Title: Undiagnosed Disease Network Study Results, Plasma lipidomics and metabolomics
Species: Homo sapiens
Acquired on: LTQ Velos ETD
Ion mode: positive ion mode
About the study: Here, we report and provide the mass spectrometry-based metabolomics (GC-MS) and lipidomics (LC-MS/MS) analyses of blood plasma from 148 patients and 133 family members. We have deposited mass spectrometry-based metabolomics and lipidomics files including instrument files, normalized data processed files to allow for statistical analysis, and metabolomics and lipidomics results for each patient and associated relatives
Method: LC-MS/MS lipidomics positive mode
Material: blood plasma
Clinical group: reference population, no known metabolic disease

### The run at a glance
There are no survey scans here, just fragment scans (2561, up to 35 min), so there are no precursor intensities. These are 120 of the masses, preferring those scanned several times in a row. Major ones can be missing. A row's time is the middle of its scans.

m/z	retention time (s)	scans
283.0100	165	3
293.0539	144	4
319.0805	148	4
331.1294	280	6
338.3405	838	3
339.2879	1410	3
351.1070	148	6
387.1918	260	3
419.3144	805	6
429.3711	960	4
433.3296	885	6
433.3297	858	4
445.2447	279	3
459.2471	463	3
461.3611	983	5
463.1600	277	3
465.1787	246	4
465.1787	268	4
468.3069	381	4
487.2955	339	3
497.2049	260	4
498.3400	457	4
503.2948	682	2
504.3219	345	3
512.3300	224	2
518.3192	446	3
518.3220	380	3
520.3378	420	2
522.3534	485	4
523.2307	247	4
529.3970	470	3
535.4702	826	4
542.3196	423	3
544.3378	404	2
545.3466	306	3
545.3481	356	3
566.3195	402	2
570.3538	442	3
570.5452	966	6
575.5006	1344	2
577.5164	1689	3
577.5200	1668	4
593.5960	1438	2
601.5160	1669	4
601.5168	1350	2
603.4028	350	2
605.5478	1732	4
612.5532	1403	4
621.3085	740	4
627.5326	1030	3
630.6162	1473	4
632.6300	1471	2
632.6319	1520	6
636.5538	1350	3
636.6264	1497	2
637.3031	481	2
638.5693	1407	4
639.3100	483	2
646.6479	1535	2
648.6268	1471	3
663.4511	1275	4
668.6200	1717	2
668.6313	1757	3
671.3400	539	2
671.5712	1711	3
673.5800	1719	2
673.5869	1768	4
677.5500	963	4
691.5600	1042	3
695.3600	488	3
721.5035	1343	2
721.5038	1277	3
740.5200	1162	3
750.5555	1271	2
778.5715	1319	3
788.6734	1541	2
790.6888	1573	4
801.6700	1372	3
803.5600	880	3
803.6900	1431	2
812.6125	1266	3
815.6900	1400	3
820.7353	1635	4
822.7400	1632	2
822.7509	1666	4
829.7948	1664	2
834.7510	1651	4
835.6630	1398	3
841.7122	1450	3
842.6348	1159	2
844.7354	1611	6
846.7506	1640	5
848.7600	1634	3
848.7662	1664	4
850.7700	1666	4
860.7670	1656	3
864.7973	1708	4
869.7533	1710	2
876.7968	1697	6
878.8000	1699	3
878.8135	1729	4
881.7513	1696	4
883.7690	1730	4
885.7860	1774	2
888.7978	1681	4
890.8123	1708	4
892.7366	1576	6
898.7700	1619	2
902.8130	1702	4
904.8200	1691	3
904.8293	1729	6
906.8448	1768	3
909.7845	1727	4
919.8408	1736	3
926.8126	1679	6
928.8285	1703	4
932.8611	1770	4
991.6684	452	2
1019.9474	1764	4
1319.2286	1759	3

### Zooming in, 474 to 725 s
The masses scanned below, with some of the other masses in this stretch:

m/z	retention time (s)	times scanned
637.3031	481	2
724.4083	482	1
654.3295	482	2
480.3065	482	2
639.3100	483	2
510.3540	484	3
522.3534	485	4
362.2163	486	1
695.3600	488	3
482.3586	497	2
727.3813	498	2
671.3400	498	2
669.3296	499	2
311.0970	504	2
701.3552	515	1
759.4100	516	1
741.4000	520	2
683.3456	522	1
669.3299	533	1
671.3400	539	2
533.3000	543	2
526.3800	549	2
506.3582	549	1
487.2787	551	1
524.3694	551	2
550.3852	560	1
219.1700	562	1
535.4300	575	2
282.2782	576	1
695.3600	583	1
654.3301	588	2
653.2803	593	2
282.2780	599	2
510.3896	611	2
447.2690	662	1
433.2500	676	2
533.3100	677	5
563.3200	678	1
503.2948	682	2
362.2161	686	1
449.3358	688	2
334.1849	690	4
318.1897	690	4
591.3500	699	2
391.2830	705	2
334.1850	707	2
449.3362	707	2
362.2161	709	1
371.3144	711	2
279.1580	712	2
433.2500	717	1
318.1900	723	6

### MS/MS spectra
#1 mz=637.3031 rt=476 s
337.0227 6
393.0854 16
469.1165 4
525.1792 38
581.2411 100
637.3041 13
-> Tentative composition C33H51O8P2+. This ion alone may not settle the call.
Fragment ions: 337.0227 = C11H15O8P2+; 393.0854 = C15H23O8P2+; 469.1165 = C21H27O8P2+; 525.1792 = C25H35O8P2+; 581.2411 = C29H43O8P2+; 637.3041 = C33H51O8P2+ precursor

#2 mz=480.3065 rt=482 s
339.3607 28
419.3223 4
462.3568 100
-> Ion formula C23H47NO7P+; adduct and structure open. A better scan would help confirm this. Some main peaks are unassigned, so the spectrum may be mixed.

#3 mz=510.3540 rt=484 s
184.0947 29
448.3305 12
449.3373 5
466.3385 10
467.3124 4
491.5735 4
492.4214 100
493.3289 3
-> Tentative composition C25H53NO7P+. A better scan would help confirm this. Some main peaks are unassigned, so the spectrum may be mixed.

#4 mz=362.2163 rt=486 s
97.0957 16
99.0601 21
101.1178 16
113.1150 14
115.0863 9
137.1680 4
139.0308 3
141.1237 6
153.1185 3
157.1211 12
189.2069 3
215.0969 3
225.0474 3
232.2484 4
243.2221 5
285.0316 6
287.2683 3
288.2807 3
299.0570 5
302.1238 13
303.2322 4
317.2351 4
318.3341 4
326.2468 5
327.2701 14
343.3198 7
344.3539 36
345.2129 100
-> Ion formula C17H32NO7+; adduct and structure open. A better scan would help confirm this.

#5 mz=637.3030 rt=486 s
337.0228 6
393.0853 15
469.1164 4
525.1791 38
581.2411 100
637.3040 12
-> Tentative composition C33H51O8P2+. This ion alone may not settle the call.
Fragment ions: 337.0228 = C11H15O8P2+; 393.0853 = C15H23O8P2+; 469.1164 = C21H27O8P2+; 525.1791 = C25H35O8P2+; 581.2411 = C29H43O8P2+; 637.3040 = C33H51O8P2+ precursor

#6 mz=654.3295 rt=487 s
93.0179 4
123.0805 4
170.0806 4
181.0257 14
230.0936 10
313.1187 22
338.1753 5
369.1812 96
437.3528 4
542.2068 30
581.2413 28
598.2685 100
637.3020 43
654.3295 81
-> Tentative composition C33H54NO8P2+. A better scan would help confirm this.
Fragment ions: 123.0805 = C8H11O+; 170.0806 = C8H12NO3+; 181.0257 = C5H10O5P+; 230.0936 = C10H17NO3P+; 313.1187 = C15H22O5P+; 338.1753 = C21H24NO3+; 369.1812 = C19H30O5P+; 542.2068 = C25H38NO8P2+; 581.2413 = C29H43O8P2+; 598.2685 = C29H46NO8P2+; 637.3020 = C33H51O8P2+; 654.3295 = C33H54NO8P2+ precursor

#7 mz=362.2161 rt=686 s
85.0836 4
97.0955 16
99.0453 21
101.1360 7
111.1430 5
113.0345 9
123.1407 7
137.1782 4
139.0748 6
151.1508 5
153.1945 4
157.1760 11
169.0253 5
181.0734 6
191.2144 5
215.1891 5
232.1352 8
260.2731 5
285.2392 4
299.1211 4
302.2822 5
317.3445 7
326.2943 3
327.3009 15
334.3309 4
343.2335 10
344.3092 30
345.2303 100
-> Ion formula C17H32NO7+; adduct and structure open. A better scan would help confirm this. Some main peaks are unassigned, so the spectrum may be mixed.

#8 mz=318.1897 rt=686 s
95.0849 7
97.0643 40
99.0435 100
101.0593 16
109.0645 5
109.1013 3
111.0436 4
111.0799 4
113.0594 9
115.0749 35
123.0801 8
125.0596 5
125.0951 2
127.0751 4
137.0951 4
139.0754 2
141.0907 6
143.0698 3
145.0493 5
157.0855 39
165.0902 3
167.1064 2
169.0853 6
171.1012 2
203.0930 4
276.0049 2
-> Likely formula C15H24O6 ([M+NH4]+, ion C15H28NO6+).
Fragment ions: 95.0849 = C7H11+; 97.0643 = C6H9O+; 99.0435 = C5H7O2+; 101.0593 = C5H9O2+; 109.0645 = C7H9O+; 111.0436 = C6H7O2+; 113.0594 = C6H9O2+; 115.0749 = C6H11O2+; 123.0801 = C8H11O+; 125.0596 = C7H9O2+; 127.0751 = C7H11O2+; 137.0951 = C9H13O+; 141.0907 = C8H13O2+; 145.0493 = C6H9O4+; 157.0855 = C8H13O3+; 169.0853 = C9H13O3+
Structure candidates for C15H24O6 [M+NH4]+, most likely first: CC=COC1C(C2COC(C)(C)O2)OC2OC(C)(C)OC21 0.11; other 0.89

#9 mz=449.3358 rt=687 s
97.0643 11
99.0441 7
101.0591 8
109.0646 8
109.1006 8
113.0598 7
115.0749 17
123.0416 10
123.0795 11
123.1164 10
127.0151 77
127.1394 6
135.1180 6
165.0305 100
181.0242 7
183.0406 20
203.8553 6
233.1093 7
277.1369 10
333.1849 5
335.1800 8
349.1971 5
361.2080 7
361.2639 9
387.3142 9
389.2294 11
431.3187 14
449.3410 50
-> Tentative composition C26H45N2O4+. A better scan would help confirm this.

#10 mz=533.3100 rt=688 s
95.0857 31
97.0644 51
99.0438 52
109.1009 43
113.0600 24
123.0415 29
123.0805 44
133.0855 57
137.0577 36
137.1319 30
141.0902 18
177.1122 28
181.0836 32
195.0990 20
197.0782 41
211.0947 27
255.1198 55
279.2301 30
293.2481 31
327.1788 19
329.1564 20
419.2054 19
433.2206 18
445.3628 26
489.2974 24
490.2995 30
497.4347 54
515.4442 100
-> Tentative composition C30H45O8+. A better scan would help confirm this.

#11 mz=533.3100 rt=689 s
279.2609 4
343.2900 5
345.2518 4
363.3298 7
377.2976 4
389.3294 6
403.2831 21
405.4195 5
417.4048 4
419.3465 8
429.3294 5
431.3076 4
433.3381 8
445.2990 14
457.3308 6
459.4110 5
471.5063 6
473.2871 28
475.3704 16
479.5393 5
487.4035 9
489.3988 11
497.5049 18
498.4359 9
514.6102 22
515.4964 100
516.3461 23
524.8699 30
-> Tentative composition C30H45O8+. A better scan would help confirm this. Some main peaks are unassigned, so the spectrum may be mixed.

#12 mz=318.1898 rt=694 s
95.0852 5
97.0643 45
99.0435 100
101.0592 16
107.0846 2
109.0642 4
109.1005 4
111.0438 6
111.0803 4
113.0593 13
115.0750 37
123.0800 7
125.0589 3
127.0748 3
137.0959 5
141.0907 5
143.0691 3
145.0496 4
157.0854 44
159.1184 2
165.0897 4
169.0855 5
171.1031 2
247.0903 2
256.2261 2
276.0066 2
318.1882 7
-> Likely formula C15H24O6 ([M+NH4]+, ion C15H28NO6+).
Fragment ions: 95.0852 = C7H11+; 97.0643 = C6H9O+; 99.0435 = C5H7O2+; 101.0592 = C5H9O2+; 109.0642 = C7H9O+; 109.1005 = C8H13+; 111.0438 = C6H7O2+; 111.0803 = C7H11O+; 113.0593 = C6H9O2+; 115.0750 = C6H11O2+; 123.0800 = C8H11O+; 137.0959 = C9H13O+; 141.0907 = C8H13O2+; 145.0496 = C6H9O4+; 157.0854 = C8H13O3+; 169.0855 = C9H13O3+; 318.1882 = C15H28NO6+ precursor
Structure candidates for C15H24O6 [M+NH4]+, most likely first: CC=COC1C(C2COC(C)(C)O2)OC2OC(C)(C)OC21 0.11; other 0.89

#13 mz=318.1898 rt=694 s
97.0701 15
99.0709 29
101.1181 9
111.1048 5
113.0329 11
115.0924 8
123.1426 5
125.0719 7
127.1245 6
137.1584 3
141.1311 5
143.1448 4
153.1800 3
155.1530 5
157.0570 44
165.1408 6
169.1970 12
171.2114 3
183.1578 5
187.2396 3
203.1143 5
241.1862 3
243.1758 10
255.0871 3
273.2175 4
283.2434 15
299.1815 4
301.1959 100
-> Ion formula C15H28NO6+; adduct and structure open. A better scan would help confirm this. Some main peaks are unassigned, so the spectrum may be mixed.

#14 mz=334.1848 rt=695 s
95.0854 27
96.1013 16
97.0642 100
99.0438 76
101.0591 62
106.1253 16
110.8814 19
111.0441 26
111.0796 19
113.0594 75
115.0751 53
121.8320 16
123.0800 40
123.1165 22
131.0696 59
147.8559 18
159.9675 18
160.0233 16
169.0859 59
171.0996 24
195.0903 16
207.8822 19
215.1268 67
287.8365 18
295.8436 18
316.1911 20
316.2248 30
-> Tentative composition C15H28NO7+. This spectrum alone may not be enough to confirm it.
Fragment ions: 95.0854 = C7H11+; 97.0642 = C6H9O+; 99.0438 = C5H7O2+; 101.0591 = C5H9O2+; 111.0441 = C6H7O2+; 111.0796 = C7H11O+; 113.0594 = C6H9O2+; 115.0751 = C6H11O2+; 123.0800 = C8H11O+; 123.1165 = C9H15+; 131.0696 = C6H11O3+; 160.0233 = C5H6NO5+; 169.0859 = C9H13O3+; 215.1268 = C11H19O4+

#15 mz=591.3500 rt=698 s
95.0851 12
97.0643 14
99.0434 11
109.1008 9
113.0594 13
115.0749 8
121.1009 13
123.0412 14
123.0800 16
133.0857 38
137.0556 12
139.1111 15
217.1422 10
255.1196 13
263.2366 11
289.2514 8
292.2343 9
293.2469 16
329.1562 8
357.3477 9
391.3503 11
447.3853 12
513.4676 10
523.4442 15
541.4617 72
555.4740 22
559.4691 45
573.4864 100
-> Fragments with one fitting formula: 139.1111 C9H15O+, 133.0857 C6H13O3+, 123.0800 C8H11O+, 121.1009 C9H13+, 115.0749 C6H11O2+, 113.0594 C6H9O2+, 109.1008 C8H13+, 99.0434 C5H7O2+, 97.0643 C6H9O+, 95.0851 C7H11+. Often a marker: 133.0857 (polyethylene glycol unit); isomers are possible. No confident formula. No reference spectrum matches.

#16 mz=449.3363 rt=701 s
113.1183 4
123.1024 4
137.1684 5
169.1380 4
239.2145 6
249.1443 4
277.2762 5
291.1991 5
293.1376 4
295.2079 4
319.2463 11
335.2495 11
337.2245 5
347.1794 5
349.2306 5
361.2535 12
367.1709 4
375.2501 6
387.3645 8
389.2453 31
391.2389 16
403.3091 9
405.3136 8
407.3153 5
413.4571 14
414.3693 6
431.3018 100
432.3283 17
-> Tentative composition C26H45N2O4+. A better scan would help confirm this.

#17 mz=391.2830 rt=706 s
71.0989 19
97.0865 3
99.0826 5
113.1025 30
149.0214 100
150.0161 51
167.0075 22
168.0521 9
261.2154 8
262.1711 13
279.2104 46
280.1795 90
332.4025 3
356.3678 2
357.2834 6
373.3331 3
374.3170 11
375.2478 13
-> Tentative composition C24H39O4+. Some main peaks are unassigned, so the spectrum may be mixed.

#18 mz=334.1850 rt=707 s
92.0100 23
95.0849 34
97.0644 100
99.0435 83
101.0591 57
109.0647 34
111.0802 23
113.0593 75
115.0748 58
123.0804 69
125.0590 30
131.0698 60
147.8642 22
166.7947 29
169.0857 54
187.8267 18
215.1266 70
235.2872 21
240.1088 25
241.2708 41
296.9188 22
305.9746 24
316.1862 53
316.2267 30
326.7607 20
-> Tentative composition C15H28NO7+. This spectrum alone may not be enough to confirm it.
Fragment ions: 95.0849 = C7H11+; 97.0644 = C6H9O+; 99.0435 = C5H7O2+; 101.0591 = C5H9O2+; 109.0647 = C7H9O+; 111.0802 = C7H11O+; 113.0593 = C6H9O2+; 115.0748 = C6H11O2+; 123.0804 = C8H11O+; 125.0590 = C7H9O2+; 131.0698 = C6H11O3+; 169.0857 = C9H13O3+; 215.1266 = C11H19O4+

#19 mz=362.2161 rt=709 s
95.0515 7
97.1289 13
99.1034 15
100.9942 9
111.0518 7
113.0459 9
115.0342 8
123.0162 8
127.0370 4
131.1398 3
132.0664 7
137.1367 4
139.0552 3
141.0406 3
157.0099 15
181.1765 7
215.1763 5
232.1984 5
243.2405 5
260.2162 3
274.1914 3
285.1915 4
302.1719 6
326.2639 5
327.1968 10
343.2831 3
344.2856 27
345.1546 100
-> Ion formula C17H32NO7+; adduct and structure open. A better scan would help confirm this. Some main peaks are unassigned, so the spectrum may be mixed.

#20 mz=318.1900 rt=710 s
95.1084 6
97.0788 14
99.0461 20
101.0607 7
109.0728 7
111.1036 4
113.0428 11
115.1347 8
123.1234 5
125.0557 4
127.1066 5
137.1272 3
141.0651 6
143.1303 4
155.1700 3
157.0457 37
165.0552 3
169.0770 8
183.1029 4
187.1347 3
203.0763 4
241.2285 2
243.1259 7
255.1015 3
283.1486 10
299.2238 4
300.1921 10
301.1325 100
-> Ion formula C15H28NO6+; adduct and structure open. A better scan would help confirm this. Some main peaks are unassigned, so the spectrum may be mixed.

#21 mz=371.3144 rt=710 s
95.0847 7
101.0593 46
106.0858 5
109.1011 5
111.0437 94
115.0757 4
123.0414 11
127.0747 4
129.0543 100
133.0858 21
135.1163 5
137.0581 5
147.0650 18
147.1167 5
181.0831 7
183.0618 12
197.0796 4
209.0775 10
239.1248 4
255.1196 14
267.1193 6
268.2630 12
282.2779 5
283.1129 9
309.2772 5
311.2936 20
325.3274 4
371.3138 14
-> Tentatively Di(2-ethylhexyl) adipate, CCCCC(CC)COC(=O)CCCCC(=O)OCC(CC)CCCC (C22H42O4, [M+H]+). Class: Fatty Acyls.
Fragment ions: 95.0847 = C7H11+; 101.0593 = C5H9O2+; 109.1011 = C8H13+; 111.0437 = C6H7O2+; 129.0543 = C6H9O3+; 135.1163 = C10H15+; 147.0650 = C6H11O4+; 147.1167 = C11H15+; 309.2772 = C20H37O2+; 311.2936 = C20H39O2+; 371.3138 = C22H43O4+ precursor
Structure candidates for C22H42O4 [M+H]+, most likely first: Di(2-ethylhexyl) adipate, CCCCC(CC)COC(=O)CCCCC(=O)OCC(CC)CCCC 0.67; Dioctyl adipate, CCCCCCCCOC(=O)CCCCC(=O)OCCCCCCCC 0.11; other 0.22

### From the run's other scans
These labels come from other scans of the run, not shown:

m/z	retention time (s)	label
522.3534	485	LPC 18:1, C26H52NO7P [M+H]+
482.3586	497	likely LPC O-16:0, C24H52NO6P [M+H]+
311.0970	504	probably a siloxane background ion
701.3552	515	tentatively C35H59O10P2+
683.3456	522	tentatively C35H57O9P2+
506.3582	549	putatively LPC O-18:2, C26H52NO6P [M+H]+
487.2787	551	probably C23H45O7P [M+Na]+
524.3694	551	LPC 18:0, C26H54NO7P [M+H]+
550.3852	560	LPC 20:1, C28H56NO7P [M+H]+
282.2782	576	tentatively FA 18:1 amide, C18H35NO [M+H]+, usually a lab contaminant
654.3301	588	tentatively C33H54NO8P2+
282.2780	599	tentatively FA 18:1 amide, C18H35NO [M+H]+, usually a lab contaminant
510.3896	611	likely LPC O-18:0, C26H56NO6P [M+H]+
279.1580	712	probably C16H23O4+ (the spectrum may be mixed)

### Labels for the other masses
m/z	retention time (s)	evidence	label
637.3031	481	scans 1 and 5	tentatively C33H51O8P2+
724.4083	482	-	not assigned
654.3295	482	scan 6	tentatively C33H54NO8P2+
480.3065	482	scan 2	probably C23H47NO7P+ (the spectrum may be mixed)
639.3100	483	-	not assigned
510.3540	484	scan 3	tentatively C25H53NO7P+ (the spectrum may be mixed)
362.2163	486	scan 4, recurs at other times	probably C17H32NO7+ (perhaps background, or a peak's tail)
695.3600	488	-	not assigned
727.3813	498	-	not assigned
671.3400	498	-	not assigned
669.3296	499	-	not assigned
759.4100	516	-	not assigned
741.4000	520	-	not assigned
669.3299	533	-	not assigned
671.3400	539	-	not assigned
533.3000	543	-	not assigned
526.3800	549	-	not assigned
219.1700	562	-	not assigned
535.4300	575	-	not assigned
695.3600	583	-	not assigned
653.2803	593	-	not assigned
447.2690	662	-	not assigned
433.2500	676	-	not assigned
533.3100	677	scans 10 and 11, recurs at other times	tentatively C30H45O8+ (perhaps background, or a peak's tail)
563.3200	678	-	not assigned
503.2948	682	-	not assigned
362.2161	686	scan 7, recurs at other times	probably C17H32NO7+ (the spectrum may be mixed) (perhaps background, or a peak's tail)
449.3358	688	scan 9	tentatively C26H45N2O4+
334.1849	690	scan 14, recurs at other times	tentatively C15H28NO7+ (perhaps background, or a peak's tail)
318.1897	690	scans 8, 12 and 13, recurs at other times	probably C15H24O6 [M+NH4]+ (perhaps background, or a peak's tail)
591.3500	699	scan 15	not assigned
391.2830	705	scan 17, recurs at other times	tentatively C24H39O4+ (the spectrum may be mixed) (perhaps background, or a peak's tail)
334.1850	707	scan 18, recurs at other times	tentatively C15H28NO7+ (perhaps background, or a peak's tail)
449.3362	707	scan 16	tentatively C26H45N2O4+
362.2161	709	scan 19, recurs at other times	probably C17H32NO7+ (the spectrum may be mixed) (perhaps background, or a peak's tail)
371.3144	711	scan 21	tentatively Di(2-ethylhexyl) adipate, C22H42O4 [M+H]+, usually a lab contaminant
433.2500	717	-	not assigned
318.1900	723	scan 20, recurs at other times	probably C15H28NO6+ (the spectrum may be mixed) (perhaps background, or a peak's tail)